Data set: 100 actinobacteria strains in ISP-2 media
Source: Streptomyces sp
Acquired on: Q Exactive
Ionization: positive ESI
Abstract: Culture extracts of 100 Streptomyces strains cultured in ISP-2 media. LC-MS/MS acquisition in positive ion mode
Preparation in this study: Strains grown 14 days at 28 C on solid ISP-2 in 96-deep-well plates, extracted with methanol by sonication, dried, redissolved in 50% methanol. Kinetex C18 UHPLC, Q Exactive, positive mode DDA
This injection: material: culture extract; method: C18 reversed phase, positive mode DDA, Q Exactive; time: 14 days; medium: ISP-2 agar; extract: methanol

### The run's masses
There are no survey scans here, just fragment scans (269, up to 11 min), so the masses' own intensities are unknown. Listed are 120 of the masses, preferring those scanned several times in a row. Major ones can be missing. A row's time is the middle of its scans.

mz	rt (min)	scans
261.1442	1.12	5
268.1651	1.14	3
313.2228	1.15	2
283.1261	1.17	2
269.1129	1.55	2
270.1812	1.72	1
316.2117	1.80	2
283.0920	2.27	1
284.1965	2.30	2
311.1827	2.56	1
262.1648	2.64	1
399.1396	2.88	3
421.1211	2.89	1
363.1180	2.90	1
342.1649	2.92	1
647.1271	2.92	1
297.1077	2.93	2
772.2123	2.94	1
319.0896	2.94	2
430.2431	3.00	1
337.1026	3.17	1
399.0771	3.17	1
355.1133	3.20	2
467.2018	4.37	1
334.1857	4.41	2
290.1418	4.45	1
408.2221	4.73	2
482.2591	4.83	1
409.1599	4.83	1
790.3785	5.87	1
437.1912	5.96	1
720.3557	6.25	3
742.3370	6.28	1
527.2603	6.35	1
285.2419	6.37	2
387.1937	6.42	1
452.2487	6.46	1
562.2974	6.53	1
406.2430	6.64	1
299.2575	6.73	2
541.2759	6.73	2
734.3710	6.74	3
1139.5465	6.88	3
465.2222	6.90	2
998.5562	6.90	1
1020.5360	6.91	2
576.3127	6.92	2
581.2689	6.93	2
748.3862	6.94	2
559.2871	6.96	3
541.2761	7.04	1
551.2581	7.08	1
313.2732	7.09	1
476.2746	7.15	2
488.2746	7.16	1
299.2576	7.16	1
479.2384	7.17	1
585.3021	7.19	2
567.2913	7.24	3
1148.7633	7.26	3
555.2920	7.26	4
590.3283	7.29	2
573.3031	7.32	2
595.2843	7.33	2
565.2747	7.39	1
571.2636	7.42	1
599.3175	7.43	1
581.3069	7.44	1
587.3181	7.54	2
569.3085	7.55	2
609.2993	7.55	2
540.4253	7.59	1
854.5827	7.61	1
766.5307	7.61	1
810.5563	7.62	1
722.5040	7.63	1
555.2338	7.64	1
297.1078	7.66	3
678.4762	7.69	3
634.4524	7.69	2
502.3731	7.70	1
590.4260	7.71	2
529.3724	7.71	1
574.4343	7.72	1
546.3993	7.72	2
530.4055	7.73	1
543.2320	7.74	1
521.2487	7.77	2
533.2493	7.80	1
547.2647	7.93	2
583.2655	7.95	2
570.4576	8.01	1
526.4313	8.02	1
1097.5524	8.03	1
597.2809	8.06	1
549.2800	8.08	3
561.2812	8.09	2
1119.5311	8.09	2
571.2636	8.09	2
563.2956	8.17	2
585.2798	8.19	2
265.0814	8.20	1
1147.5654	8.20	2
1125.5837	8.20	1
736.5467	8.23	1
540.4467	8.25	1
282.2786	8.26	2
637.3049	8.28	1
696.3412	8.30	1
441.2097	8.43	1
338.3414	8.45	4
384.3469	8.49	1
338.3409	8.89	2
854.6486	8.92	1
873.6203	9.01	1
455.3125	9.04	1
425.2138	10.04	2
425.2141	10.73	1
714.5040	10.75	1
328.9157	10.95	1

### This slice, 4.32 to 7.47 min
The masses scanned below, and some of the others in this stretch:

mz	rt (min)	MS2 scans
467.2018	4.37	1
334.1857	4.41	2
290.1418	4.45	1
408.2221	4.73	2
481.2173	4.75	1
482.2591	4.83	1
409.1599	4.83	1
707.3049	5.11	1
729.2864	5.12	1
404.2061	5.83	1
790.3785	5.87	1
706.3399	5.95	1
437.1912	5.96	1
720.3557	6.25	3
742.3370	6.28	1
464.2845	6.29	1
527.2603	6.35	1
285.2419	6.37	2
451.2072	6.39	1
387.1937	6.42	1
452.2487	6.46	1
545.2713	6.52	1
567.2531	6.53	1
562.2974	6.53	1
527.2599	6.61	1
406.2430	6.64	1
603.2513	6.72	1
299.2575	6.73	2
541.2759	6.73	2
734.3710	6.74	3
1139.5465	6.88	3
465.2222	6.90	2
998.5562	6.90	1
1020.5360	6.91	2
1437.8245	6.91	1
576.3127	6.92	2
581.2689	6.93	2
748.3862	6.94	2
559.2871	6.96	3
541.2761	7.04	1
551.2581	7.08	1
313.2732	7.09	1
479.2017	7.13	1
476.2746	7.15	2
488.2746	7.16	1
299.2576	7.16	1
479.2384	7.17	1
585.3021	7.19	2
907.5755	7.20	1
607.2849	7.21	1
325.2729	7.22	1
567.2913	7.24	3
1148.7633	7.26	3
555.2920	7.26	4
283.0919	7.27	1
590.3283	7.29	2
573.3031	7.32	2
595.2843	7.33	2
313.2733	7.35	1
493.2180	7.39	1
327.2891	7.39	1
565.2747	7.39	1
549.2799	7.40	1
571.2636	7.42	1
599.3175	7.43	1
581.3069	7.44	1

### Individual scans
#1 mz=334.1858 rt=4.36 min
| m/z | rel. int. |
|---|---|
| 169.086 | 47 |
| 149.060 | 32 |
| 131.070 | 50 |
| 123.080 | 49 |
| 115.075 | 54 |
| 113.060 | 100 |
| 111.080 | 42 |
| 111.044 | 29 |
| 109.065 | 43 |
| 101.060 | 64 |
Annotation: Ion C15H28NO7+, likely [M+NH4]+ of C15H24O7; structure open.
Annotated peaks:
101.060 C5H9O2+
109.065 C7H9O+
111.044 C6H7O2+
111.080 C7H11O+
113.060 C6H9O2+
115.075 C6H11O2+
123.080 C8H11O+
131.070 C6H11O3+
149.060 C9H9O2+
169.086 C9H13O3+

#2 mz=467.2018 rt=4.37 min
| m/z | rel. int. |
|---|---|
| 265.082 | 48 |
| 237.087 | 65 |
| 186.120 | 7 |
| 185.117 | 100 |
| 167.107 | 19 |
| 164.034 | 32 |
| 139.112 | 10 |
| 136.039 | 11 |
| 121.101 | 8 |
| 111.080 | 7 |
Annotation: Ion C22H31N2O9+, likely [M+H]+ of C22H30N2O9; structure open.
Annotated peaks:
111.080 C7H11O+
121.101 C9H13+
136.039 C7H6NO2+
139.112 C9H15O+
164.034 C8H6NO3+
167.107 C10H15O2+
185.117 C10H17O3+
237.087 C11H13N2O4+
265.082 C12H13N2O5+

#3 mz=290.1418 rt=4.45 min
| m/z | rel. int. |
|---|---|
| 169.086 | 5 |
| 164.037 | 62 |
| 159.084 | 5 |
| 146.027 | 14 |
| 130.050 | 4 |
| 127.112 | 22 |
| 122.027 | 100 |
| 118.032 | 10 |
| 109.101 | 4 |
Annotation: Ion C13H24NO4S+, likely [M+H]+ of C13H23NO4S; structure open. Likely class: Carboxylic acids and derivatives.
Annotated peaks:
109.101 C8H13+
118.032 C4H8NOS+
122.027 C3H8NO2S+
127.112 C8H15O+
130.050 C5H8NO3+
146.027 C5H8NO2S+
159.084 C8H15OS+
164.037 C5H10NO3S+
169.086 C9H13O3+

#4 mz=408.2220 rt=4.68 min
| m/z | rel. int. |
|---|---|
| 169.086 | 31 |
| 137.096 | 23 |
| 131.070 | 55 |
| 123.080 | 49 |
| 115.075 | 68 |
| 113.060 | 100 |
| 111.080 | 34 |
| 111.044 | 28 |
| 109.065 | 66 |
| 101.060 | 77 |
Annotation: Ion C18H34NO9+, likely [M+NH4]+ of C18H30O9; structure open.
Annotated peaks:
101.060 C5H9O2+
109.065 C7H9O+
111.044 C6H7O2+
111.080 C7H11O+
113.060 C6H9O2+
115.075 C6H11O2+
123.080 C8H11O+
131.070 C6H11O3+
137.096 C9H13O+
169.086 C9H13O3+

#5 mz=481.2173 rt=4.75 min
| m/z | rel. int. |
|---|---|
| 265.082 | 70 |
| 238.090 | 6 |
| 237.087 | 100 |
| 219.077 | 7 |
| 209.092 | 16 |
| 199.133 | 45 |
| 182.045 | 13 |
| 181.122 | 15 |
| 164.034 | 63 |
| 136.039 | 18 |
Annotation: Ion C23H33N2O9+, likely [M+H]+ of C23H32N2O9; structure open. Likely class: Benzene and substituted derivatives.
Annotated peaks:
136.039 C7H6NO2+
164.034 C8H6NO3+
181.122 C11H17O2+
182.045 C8H8NO4+
199.133 C11H19O3+
209.092 C10H13N2O3+
219.077 C11H11N2O3+
237.087 C11H13N2O4+
265.082 C12H13N2O5+

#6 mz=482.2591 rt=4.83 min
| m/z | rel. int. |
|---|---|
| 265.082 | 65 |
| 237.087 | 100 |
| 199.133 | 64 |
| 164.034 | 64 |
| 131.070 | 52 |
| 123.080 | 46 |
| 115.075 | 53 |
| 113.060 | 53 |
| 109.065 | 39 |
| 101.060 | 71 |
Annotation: Tentative composition C21H40NO11+. The call may need more than this one scan.
Annotated peaks:
101.060 C5H9O2+
109.065 C7H9O+
113.060 C6H9O2+
115.075 C6H11O2+
123.080 C8H11O+
131.070 C6H11O3+
164.034 C8H6NO3+
199.133 C11H19O3+

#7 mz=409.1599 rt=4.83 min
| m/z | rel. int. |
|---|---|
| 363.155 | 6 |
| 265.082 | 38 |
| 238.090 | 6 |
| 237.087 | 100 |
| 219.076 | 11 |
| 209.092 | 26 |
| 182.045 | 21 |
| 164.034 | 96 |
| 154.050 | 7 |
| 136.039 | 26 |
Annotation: Ion C19H25N2O8+, likely [M+H]+ of C19H24N2O8; structure open. Likely class: Benzene and substituted derivatives.
Annotated peaks:
136.039 C7H6NO2+
154.050 C7H8NO3+
164.034 C8H6NO3+
182.045 C8H8NO4+
209.092 C10H13N2O3+
219.076 C11H11N2O3+
237.087 C11H13N2O4+
265.082 C12H13N2O5+
363.155 C18H23N2O6+
Structure candidates for C19H24N2O8 [M+H]+, most likely first:
CCC1C(=O)OC(C)C(NC(=O)c2cccc(NC=O)c2O)C(=O)OC(C)C1O: 0.56
CCC1OC(=O)C(NC(=O)c2cccc(NC=O)c2O)C(C)OC(=O)C(C)C1O (in silico): 0.03
not listed: 0.41

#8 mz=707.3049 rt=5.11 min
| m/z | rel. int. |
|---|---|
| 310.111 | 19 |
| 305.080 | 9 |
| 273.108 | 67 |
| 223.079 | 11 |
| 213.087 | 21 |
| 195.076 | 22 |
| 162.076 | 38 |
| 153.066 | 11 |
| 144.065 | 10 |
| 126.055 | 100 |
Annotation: Tentative formulas, best first: C31H51N2O14S+, score 0.50; C26H51N4O16S+, score 0.49. Fragments with one fitting formula: 144.065 C6H10NO3+.

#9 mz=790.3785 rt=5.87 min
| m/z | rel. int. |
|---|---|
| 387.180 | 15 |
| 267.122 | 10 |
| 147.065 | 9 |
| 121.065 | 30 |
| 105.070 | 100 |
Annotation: Ion C44H56NO12+, likely [2M+NH4]+ of C22H26O6; structure open. This ion alone may not settle the call.
Annotated peaks:
105.070 C8H9+
121.065 C8H9O+
147.065 C6H11O4+
267.122 C14H19O5+
387.180 C22H27O6+

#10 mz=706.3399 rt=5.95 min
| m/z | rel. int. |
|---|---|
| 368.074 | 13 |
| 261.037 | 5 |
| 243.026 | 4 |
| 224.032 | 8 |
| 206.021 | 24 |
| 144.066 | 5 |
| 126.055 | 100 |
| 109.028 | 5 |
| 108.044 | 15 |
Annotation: Tentative formulas, best first: C29H57NO16P+, score 0.20.

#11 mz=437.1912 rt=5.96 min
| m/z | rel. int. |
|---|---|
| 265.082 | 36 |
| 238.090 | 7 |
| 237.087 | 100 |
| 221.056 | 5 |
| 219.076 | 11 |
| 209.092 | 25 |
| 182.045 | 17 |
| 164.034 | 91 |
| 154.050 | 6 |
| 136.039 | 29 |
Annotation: Ion C21H29N2O8+, likely [M+H]+ of C21H28N2O8; structure open. Likely class: Benzene and substituted derivatives.
Annotated peaks:
136.039 C7H6NO2+
154.050 C7H8NO3+
164.034 C8H6NO3+
182.045 C8H8NO4+
209.092 C10H13N2O3+
219.076 C11H11N2O3+
221.056 C10H9N2O4+
237.087 C11H13N2O4+
265.082 C12H13N2O5+
Structure candidates for C21H28N2O8 [M+H]+, most likely first:
Deisovalerylblastmycin, CCCCC1C(=O)OC(C)C(NC(=O)c2cccc(NC=O)c2O)C(=O)OC(C)C1O: 0.49
not listed: 0.51

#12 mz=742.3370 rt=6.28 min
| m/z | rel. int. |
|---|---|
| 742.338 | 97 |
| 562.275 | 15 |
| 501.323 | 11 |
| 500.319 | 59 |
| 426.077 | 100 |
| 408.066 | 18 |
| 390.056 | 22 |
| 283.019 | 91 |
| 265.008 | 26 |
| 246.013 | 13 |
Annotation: Tentative formulas, best first: C38H52N3O10S+, score 0.13. Precursor loses C6H12O6 to 562.275.

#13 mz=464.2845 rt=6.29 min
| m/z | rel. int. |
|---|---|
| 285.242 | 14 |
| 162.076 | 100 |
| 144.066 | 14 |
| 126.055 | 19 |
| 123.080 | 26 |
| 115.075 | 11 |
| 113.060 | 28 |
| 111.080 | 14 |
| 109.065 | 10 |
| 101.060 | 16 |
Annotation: Tentative formulas, best first: C22H42NO9+, score 0.70. Top candidate: [M+NH4]+ of C22H38O9. Under C22H42NO9+: assigned ions: 285.242 C17H33O3+, 162.076 C6H12NO4+, 123.080 C8H11O+, 115.075 C6H11O2+, 113.060 C6H9O2+, 111.080 C7H11O+, 109.065 C7H9O+, 101.060 C5H9O2+.

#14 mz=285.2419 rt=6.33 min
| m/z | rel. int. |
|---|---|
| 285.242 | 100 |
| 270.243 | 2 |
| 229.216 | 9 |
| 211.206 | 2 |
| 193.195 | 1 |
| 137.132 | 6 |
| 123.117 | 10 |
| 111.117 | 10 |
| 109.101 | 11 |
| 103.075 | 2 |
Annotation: A weak lead: MG 14:0, C17H34O4, [M+H-H2O]+.
Annotated peaks:
103.075 C5H11O2+
109.101 C8H13+
111.117 C8H15+
123.117 C9H15+
137.132 C10H17+
193.195 C14H25+
211.206 C14H27O+
229.216 C14H29O2+
285.242 C17H33O3+ (precursor)

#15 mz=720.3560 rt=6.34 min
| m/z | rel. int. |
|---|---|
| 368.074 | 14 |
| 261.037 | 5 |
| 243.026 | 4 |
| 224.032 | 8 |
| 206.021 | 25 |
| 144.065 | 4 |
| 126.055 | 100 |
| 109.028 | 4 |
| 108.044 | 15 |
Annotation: Tentative formulas, best first: C30H59NO16P+, score 0.22.

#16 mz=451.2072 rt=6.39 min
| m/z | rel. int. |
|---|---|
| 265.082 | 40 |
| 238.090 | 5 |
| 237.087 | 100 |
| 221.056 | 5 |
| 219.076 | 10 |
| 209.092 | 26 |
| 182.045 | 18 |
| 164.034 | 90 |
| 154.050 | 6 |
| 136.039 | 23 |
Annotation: Ion C22H31N2O8+, likely [M+H]+ of C22H30N2O8; structure open. Likely class: Benzene and substituted derivatives.
Annotated peaks:
136.039 C7H6NO2+
154.050 C7H8NO3+
164.034 C8H6NO3+
182.045 C8H8NO4+
209.092 C10H13N2O3+
219.076 C11H11N2O3+
221.056 C10H9N2O4+
237.087 C11H13N2O4+
265.082 C12H13N2O5+
Structure candidates for C22H30N2O8 [M+H]+, most likely first:
Urauchimycin A, CCC(C)CC1C(=O)OC(C)C(NC(=O)c2cccc(NC=O)c2O)C(=O)OC(C)C1O: 0.16
Urauchimycin B, CC(C)CCC1C(=O)OC(C)C(NC(=O)c2cccc(NC=O)c2O)C(=O)OC(C)C1O: 0.11
Kitamycin C, CCCCCC1C(=O)OC(C)C(NC(=O)c2cccc(NC=O)c2O)C(=O)OC(C)C1O: 0.07
not listed: 0.66

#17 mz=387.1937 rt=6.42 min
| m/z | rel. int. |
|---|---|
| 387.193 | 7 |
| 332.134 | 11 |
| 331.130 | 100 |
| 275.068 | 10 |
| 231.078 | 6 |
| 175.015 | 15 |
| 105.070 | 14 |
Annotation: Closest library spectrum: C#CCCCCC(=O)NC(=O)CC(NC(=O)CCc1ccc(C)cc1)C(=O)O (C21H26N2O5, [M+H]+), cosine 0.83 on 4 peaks; too weak to name it. Tentative formulas, best first: C19H32O6P+, score 0.20. Precursor loses C4H8 to 331.130. Fragments with one fitting formula: 105.070 C8H9+.

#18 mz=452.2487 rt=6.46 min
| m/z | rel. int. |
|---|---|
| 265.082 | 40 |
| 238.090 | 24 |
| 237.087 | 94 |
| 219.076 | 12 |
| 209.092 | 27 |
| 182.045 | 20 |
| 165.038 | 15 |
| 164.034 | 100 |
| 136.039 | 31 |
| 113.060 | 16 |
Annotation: Tentative composition C20H38NO10+. This ion alone may not settle the call.

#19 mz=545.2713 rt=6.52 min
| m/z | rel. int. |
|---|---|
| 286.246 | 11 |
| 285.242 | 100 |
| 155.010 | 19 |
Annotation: Likely the lipid LPI 14:0 (C23H45O12P, [M+H]+).
Annotated peaks:
155.010 C3H8O5P+
285.242 C17H33O3+

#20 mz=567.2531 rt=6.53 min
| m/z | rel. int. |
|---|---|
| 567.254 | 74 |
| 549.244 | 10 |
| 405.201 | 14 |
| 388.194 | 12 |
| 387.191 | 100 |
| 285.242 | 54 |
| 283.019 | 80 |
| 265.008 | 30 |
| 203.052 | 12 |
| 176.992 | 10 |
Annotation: Comes out with scan 19, and together they fit one molecule, C23H45O12P, as [M+H]+ there and [M+Na]+ here. A weak lead: LPI 14:0, C23H45O12P, [M+Na]+.
Annotated peaks:
176.992 C3H7NaO5P+
203.052 C6H12NaO6+
265.008 C6H11NaO8P+
283.019 C6H13NaO9P+
285.242 C17H33O3+
387.191 C17H33NaO6P+
405.201 C17H35NaO7P+
549.244 C23H43NaO11P+
567.254 C23H45NaO12P+ (precursor)

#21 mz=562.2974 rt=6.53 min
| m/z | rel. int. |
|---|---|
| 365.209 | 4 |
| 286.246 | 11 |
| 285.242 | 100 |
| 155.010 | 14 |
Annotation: Appears at about the same time as scan 19, and together they fit one molecule, C23H45O12P, as [M+H]+ there and [M+NH4]+ here. A weak lead: LPI 14:0, C23H45O12P, [M+NH4]+.
Annotated peaks:
155.010 C3H8O5P+
285.242 C17H33O3+
365.209 C17H34O6P+

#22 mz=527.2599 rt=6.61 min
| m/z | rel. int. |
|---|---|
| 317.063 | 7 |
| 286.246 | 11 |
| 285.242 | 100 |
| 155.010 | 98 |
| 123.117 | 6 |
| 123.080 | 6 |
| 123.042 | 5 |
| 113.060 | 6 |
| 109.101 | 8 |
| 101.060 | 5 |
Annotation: A weak lead: LPI 14:0, C23H45O12P, [M+H-H2O]+.
Annotated peaks:
101.060 C5H9O2+
109.101 C8H13+
113.060 C6H9O2+
123.080 C8H11O+
123.117 C9H15+
155.010 C3H8O5P+
285.242 C17H33O3+
317.063 C9H18O10P+

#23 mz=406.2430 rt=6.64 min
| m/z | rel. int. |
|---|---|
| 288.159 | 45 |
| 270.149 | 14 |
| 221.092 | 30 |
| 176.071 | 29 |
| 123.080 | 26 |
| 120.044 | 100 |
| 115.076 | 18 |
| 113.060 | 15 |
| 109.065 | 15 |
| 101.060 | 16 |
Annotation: Fragments with one fitting formula: 115.076 C6H11O2+, 113.060 C6H9O2+, 101.060 C5H9O2+.

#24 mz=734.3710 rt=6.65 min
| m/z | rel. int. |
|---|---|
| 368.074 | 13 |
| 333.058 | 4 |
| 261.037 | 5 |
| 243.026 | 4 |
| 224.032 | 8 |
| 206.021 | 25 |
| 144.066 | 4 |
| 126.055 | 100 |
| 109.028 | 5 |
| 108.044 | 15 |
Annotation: Tentative formulas, best first: C33H56N3O15+, score 0.09.

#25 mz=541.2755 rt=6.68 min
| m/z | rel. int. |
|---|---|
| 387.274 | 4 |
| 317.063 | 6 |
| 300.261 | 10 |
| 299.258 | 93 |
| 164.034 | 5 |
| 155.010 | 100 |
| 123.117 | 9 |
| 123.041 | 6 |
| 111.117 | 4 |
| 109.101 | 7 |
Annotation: Fragments with one fitting formula: 123.117 C9H15+, 109.101 C8H13+.

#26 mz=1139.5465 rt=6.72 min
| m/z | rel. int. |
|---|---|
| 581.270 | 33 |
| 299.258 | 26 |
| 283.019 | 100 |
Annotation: A weak lead: LPI 15:0, C24H47O12P, [2M+Na]+. This ion alone may not settle the call.
Annotated peaks:
283.019 C6H13NaO9P+
299.258 C18H35O3+

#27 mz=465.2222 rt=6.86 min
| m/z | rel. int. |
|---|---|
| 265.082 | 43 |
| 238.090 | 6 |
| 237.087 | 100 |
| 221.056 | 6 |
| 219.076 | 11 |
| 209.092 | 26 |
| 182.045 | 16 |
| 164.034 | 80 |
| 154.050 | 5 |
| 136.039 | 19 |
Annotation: Ion C23H33N2O8+, likely [M+H]+ of C23H32N2O8; structure open. Likely class: Benzene and substituted derivatives.
Annotated peaks:
136.039 C7H6NO2+
154.050 C7H8NO3+
164.034 C8H6NO3+
182.045 C8H8NO4+
209.092 C10H13N2O3+
219.076 C11H11N2O3+
221.056 C10H9N2O4+
237.087 C11H13N2O4+
265.082 C12H13N2O5+

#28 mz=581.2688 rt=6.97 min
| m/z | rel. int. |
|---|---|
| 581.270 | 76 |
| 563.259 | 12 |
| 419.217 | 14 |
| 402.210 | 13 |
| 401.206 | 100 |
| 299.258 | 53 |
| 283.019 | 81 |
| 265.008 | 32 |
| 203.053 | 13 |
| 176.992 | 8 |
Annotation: This mass peaks at the same time as that of scan 26, and the two masses fit one molecule, C24H47O12P, as [2M+Na]+ there and [M+Na]+ here. Likely the lipid LPI 15:0 (C24H47O12P, [M+Na]+).
Annotated peaks:
176.992 C3H7NaO5P+
203.053 C6H12NaO6+
265.008 C6H11NaO8P+
283.019 C6H13NaO9P+
299.258 C18H35O3+
401.206 C18H35NaO6P+
419.217 C18H37NaO7P+
563.259 C24H45NaO11P+
581.270 C24H47NaO12P+ (precursor)

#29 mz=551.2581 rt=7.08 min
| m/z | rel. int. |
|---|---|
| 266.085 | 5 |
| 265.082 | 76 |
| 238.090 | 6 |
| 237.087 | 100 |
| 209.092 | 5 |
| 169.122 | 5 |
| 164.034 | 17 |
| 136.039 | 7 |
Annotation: Ion formula C27H39N2O10+; adduct and structure open. Likely class: Benzene and substituted derivatives.
Annotated peaks:
136.039 C7H6NO2+
164.034 C8H6NO3+
169.122 C10H17O2+
209.092 C10H13N2O3+
237.087 C11H13N2O4+
265.082 C12H13N2O5+

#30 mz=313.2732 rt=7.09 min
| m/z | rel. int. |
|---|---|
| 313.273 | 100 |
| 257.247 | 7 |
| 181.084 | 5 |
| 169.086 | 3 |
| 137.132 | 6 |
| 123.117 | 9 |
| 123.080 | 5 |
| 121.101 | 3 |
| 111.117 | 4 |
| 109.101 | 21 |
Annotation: Ion C19H37O3+, likely [M+H]+ of C19H36O3; structure open.
Annotated peaks:
109.101 C8H13+
111.117 C8H15+
121.101 C9H13+
123.080 C8H11O+
123.117 C9H15+
137.132 C10H17+
257.247 C16H33O2+
313.273 C19H37O3+ (precursor)
Structure candidates for C19H36O3 [M+H]+, most likely first:
Glycidyl Palmitate, CCCCCCCCCCCCCCCC(=O)OCC1CO1: 0.07
not listed: 0.93

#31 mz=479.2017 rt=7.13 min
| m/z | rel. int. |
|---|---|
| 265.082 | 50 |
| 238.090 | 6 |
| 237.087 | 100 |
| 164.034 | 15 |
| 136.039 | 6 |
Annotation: Tentatively Antimycin A6a, CCC1C(=O)OC(C)C(NC(=O)c2cccc(NC=O)c2O)C(=O)OC(C)C1OC(=O)C(C)C or a related isomer (C23H30N2O9, [M+H]+). Likely class: Benzene and substituted derivatives.
Annotated peaks:
136.039 C7H6NO2+
164.034 C8H6NO3+
237.087 C11H13N2O4+
265.082 C12H13N2O5+
Structure candidates for C23H30N2O9 [M+H]+, most likely first:
Antimycin A6a, CCC1C(=O)OC(C)C(NC(=O)c2cccc(NC=O)c2O)C(=O)OC(C)C1OC(=O)C(C)C: 0.15
CCCC(=O)OC1C(C)OC(=O)C(NC(=O)c2cccc(NC=O)c2O)C(C)OC(=O)C1CC: 0.10
CC(C)CC(=O)OC1C(C)OC(=O)C(NC(=O)c2cccc(NC=O)c2O)C(C)OC(=O)C1C: 0.04
CCC1C(=O)OC(C)C(NC(=O)c2cccc(NC=O)c2O)C(=O)OC(C)C1CCCC(=O)O: 0.04
CCCCC1C(=O)OC(C)C(NC(=O)c2cccc(NC=O)c2O)C(=O)OC(C)C1OC(C)=O: 0.03
not listed: 0.64

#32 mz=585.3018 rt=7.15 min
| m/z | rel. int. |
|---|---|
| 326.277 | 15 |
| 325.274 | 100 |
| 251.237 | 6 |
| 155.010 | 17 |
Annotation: A weak lead: LPI 17:1, C26H49O12P, [M+H]+.
Annotated peaks:
155.010 C3H8O5P+
251.237 C17H31O+
325.274 C20H37O3+

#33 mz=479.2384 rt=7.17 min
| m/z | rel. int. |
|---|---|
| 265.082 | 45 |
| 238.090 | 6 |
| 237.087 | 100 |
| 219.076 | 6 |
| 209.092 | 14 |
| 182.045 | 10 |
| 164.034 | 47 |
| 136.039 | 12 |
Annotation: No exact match. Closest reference: Antimycin A4, CCCCC1C(=O)OC(C)C(NC(=O)c2cccc(NC=O)c2O)C(=O)OC(C)C1OC(=O)CCC ([M+H]+ 507.2337), shifted by -27.9949 (-CO). That gives C24H34N2O8 ([M+H]+). The formula is firmer than the structure.
Annotated peaks:
136.039 C7H6NO2+
164.034 C8H6NO3+
209.092 C10H13N2O3+
219.076 C11H11N2O3+
237.087 C11H13N2O4+
265.082 C12H13N2O5+

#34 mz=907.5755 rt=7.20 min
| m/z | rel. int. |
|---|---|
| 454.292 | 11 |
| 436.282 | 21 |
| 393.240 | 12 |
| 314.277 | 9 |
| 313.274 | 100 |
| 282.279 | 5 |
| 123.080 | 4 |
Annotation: Ion formula C42H89N2O14P2+; adduct and structure open. Likely class: Glycerophospholipids.
Annotated peaks:
123.080 C8H11O+
282.279 C18H36NO+
313.274 C19H37O3+
436.282 C21H43NO6P+
454.292 C21H45NO7P+

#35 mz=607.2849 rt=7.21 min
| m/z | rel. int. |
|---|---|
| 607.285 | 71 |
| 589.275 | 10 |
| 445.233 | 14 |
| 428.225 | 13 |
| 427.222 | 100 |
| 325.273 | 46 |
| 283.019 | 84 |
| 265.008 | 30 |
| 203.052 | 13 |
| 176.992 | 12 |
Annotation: Comes out with scan 32, and the two masses fit one molecule, C26H49O12P, as [M+H]+ there and [M+Na]+ here. A weak lead: LPI 17:1, C26H49O12P, [M+Na]+.
Annotated peaks:
176.992 C3H7NaO5P+
203.052 C6H12NaO6+
265.008 C6H11NaO8P+
283.019 C6H13NaO9P+
325.273 C20H37O3+
427.222 C20H37NaO6P+
445.233 C20H39NaO7P+
589.275 C26H47NaO11P+
607.285 C26H49NaO12P+ (precursor)

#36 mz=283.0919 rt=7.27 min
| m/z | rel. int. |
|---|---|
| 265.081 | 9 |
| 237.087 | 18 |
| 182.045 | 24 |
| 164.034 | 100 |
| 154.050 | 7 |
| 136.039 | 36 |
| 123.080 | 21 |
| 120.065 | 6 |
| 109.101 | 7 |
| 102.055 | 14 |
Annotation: Ion formula C12H15N2O6+; adduct and structure open.
Annotated peaks:
102.055 C4H8NO2+
109.101 C8H13+
120.065 C4H10NO3+
123.080 C8H11O+
136.039 C7H6NO2+
154.050 C7H8NO3+
164.034 C8H6NO3+
182.045 C8H8NO4+
237.087 C11H13N2O4+
265.081 C12H13N2O5+

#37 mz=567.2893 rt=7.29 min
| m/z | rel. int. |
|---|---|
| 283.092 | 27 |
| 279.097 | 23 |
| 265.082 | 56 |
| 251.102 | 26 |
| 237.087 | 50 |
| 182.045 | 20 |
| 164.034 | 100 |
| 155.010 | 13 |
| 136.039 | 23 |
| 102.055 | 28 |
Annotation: Ion C28H43N2O10+, likely [M+H]+ of C28H42N2O10; structure open.
Annotated peaks:
102.055 C4H8NO2+
136.039 C7H6NO2+
164.034 C8H6NO3+
182.045 C8H8NO4+
237.087 C11H13N2O4+
251.102 C12H15N2O4+
265.082 C12H13N2O5+
279.097 C13H15N2O5+
283.092 C12H15N2O6+

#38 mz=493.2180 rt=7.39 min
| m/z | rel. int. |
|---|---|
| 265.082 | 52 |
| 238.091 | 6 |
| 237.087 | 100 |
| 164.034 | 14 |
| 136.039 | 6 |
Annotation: Ion formula C24H33N2O9+; adduct and structure open. Likely class: Benzene and substituted derivatives.
Annotated peaks:
136.039 C7H6NO2+
164.034 C8H6NO3+
237.087 C11H13N2O4+
265.082 C12H13N2O5+

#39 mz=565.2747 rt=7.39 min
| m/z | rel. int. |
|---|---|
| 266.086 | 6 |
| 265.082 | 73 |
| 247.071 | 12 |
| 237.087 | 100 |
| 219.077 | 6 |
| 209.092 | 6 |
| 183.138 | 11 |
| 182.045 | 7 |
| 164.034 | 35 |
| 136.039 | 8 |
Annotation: Ion formula C28H41N2O10+; adduct and structure open. Likely class: Benzene and substituted derivatives.
Annotated peaks:
136.039 C7H6NO2+
164.034 C8H6NO3+
182.045 C8H8NO4+
183.138 C11H19O2+
209.092 C10H13N2O3+
219.077 C11H11N2O3+
237.087 C11H13N2O4+
247.071 C12H11N2O4+
265.082 C12H13N2O5+

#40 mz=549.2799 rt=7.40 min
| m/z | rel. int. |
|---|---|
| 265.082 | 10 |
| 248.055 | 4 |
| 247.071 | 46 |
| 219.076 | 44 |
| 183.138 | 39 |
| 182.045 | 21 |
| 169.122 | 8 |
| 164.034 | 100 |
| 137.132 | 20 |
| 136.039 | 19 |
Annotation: Level 3: C28H40N2O9 | [M+H]+ | Antimycin A or isomer | CCCCCCC1C(=O)OC(C)C(NC(=O)c2cccc(NC=O)c2O)C(=O)OC(C)C1OC(=O)CC(C)C. Belongs to Carboxylic acids and derivatives.
Annotated peaks:
136.039 C7H6NO2+
137.132 C10H17+
164.034 C8H6NO3+
182.045 C8H8NO4+
183.138 C11H19O2+
219.076 C11H11N2O3+
247.071 C12H11N2O4+
265.082 C12H13N2O5+

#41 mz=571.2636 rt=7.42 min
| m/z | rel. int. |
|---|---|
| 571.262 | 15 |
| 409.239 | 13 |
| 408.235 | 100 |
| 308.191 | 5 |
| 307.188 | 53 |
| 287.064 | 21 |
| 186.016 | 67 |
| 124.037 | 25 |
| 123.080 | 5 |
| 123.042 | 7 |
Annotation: Comes out with scan 40, and together they fit one molecule, C28H40N2O9, as [M+H]+ there and [M+Na]+ here. Tentatively Antimycin A, CCCCCCC1C(=O)OC(C)C(NC(=O)c2cccc(NC=O)c2O)C(=O)OC(C)C1OC(=O)CC(C)C (C28H40N2O9, [M+Na]+). Likely class: Benzene and substituted derivatives.
Annotated peaks:
123.042 C5H8NaO2+
123.080 C8H11O+
124.037 C4H7NNaO2+
186.016 C8H5NNaO3+
287.064 C12H12N2NaO5+
408.235 C20H35NNaO6+
571.262 C28H40N2NaO9+ (precursor)
Structure candidates for C28H40N2O9 [M+Na]+, most likely first:
Antimycin A, CCCCCCC1C(=O)OC(C)C(NC(=O)c2cccc(NC=O)c2O)C(=O)OC(C)C1OC(=O)CC(C)C: 0.63
Antimycin A1a, CCCCCCC1C(=O)OC(C)C(NC(=O)c2cccc(NC=O)c2O)C(=O)OC(C)C1OC(=O)C(C)CC: 0.14
CCCCCCC1C(=O)OC(C)C(NC(=O)c2cccc(NC=O)c2O)C(=O)OC(C)C1C(C)(CC)C(=O)O: 0.03
not listed: 0.20

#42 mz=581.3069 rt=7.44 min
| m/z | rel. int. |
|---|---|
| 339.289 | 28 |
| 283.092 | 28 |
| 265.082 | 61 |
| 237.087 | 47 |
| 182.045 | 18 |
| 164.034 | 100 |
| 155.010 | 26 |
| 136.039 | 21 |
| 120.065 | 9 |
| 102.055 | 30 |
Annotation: Ion C29H45N2O10+, likely [M+H]+ of C29H44N2O10; structure open. Likely class: Carboxylic acids and derivatives.
Annotated peaks:
102.055 C4H8NO2+
120.065 C4H10NO3+
136.039 C7H6NO2+
164.034 C8H6NO3+
182.045 C8H8NO4+
237.087 C11H13N2O4+
265.082 C12H13N2O5+
283.092 C12H15N2O6+
339.289 C21H39O3+

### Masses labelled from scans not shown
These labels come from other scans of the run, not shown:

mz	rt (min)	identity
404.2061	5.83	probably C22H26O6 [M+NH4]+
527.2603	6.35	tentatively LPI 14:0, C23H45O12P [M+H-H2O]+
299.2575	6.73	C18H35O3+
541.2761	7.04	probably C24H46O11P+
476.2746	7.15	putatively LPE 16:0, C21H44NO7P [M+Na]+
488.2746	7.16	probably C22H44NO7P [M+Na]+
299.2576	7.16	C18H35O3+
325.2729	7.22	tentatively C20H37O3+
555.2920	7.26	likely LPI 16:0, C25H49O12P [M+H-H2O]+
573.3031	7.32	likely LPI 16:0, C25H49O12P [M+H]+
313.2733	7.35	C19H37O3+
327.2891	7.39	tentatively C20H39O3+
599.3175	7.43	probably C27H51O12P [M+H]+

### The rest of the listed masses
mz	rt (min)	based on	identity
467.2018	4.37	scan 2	probably C22H30N2O9 [M+H]+
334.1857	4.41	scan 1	probably C15H24O7 [M+NH4]+
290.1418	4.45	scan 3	probably C13H23NO4S [M+H]+
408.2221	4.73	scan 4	probably C18H30O9 [M+NH4]+
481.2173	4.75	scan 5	probably C23H32N2O9 [M+H]+
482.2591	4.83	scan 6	tentatively C21H40NO11+
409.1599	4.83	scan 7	probably C19H24N2O8 [M+H]+
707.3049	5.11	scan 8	unassigned
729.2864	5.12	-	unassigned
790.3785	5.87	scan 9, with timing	probably [2M+NH4]+ of the molecule that gives 404.2061 (C22H26O6)
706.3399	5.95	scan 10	unassigned
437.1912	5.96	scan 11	probably C21H28N2O8 [M+H]+
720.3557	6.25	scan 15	unassigned
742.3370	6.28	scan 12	unassigned
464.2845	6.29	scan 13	unassigned
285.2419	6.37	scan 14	tentatively MG 14:0, C17H34O4 [M+H-H2O]+
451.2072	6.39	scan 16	probably C22H30N2O8 [M+H]+
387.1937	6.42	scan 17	unassigned
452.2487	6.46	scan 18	tentatively C20H38NO10+
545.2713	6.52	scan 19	likely LPI 14:0, C23H45O12P [M+H]+
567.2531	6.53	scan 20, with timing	probably [M+Na]+ of the molecule that gives 545.2713 (likely LPI 14:0)
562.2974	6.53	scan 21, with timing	probably [M+NH4]+ of the molecule that gives 545.2713 (likely LPI 14:0)
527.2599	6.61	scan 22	tentatively LPI 14:0, C23H45O12P [M+H-H2O]+
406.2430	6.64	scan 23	unassigned
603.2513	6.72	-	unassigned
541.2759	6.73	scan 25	unassigned
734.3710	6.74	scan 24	unassigned
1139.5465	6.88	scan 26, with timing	probably [2M+Na]+ of the molecule that gives 581.2689 (likely LPI 15:0)
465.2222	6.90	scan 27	probably C23H32N2O8 [M+H]+
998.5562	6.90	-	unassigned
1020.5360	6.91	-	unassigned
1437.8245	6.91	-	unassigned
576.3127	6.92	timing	probably [M+NH4]+ of the molecule that gives 581.2689 (likely LPI 15:0)
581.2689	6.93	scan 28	likely LPI 15:0, C24H47O12P [M+Na]+
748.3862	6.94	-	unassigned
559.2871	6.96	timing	probably [M+H]+ of the molecule that gives 581.2689 (likely LPI 15:0)
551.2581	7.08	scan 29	C27H39N2O10+
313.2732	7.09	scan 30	probably C19H36O3 [M+H]+
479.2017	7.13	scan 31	tentatively Antimycin A6a or an isomer, C23H30N2O9 [M+H]+
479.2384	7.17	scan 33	probably C24H34N2O8 [M+H]+
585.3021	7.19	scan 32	tentatively LPI 17:1, C26H49O12P [M+H]+, often an added standard
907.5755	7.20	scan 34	C42H89N2O14P2+
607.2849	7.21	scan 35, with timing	probably [M+Na]+ of the molecule that gives 585.3021 (tentatively LPI 17:1), often an added standard
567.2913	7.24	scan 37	probably C28H42N2O10 [M+H]+
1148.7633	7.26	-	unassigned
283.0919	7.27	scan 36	C12H15N2O6+
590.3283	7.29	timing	probably [M+NH4]+ of the molecule that gives 573.3031 (likely LPI 16:0)
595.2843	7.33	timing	probably [M+Na]+ of the molecule that gives 573.3031 (likely LPI 16:0)
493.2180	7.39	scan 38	C24H33N2O9+
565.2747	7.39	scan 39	C28H41N2O10+
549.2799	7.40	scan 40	tentatively Antimycin A or an isomer, C28H40N2O9 [M+H]+
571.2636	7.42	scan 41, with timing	probably [M+Na]+ of the molecule that gives 549.2799 (tentatively Antimycin A or an isomer)
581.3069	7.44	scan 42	probably C29H44N2O10 [M+H]+

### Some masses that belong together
- At 5.83 min, 2 masses probably come from one molecule, C22H26O6: 404.2061 [M+NH4]+ and 790.3785 [2M+NH4]+.
- At 6.52 min, 3 masses probably come from one molecule, likely LPI 14:0 (C23H45O12P): 545.2713 [M+H]+, 567.2531 [M+Na]+ and 562.2974 [M+NH4]+.
- At 6.93 min, 4 masses probably come from one molecule, likely LPI 15:0 (C24H47O12P): 581.2689 [M+Na]+, 559.2871 [M+H]+, 576.3127 [M+NH4]+ and 1139.5465 [2M+Na]+.
- At 7.19 min, 2 masses probably come from one molecule, tentatively LPI 17:1 (C26H49O12P), often an added standard: 585.3021 [M+H]+ and 607.2849 [M+Na]+.
- At 7.32 min, 3 masses probably come from one molecule, likely LPI 16:0 (C25H49O12P): 573.3031 [M+H]+, 595.2843 [M+Na]+ and 590.3283 [M+NH4]+.
- At 7.40 min, 2 masses probably come from one molecule, tentatively Antimycin A or an isomer (C28H40N2O9): 549.2799 [M+H]+ and 571.2636 [M+Na]+.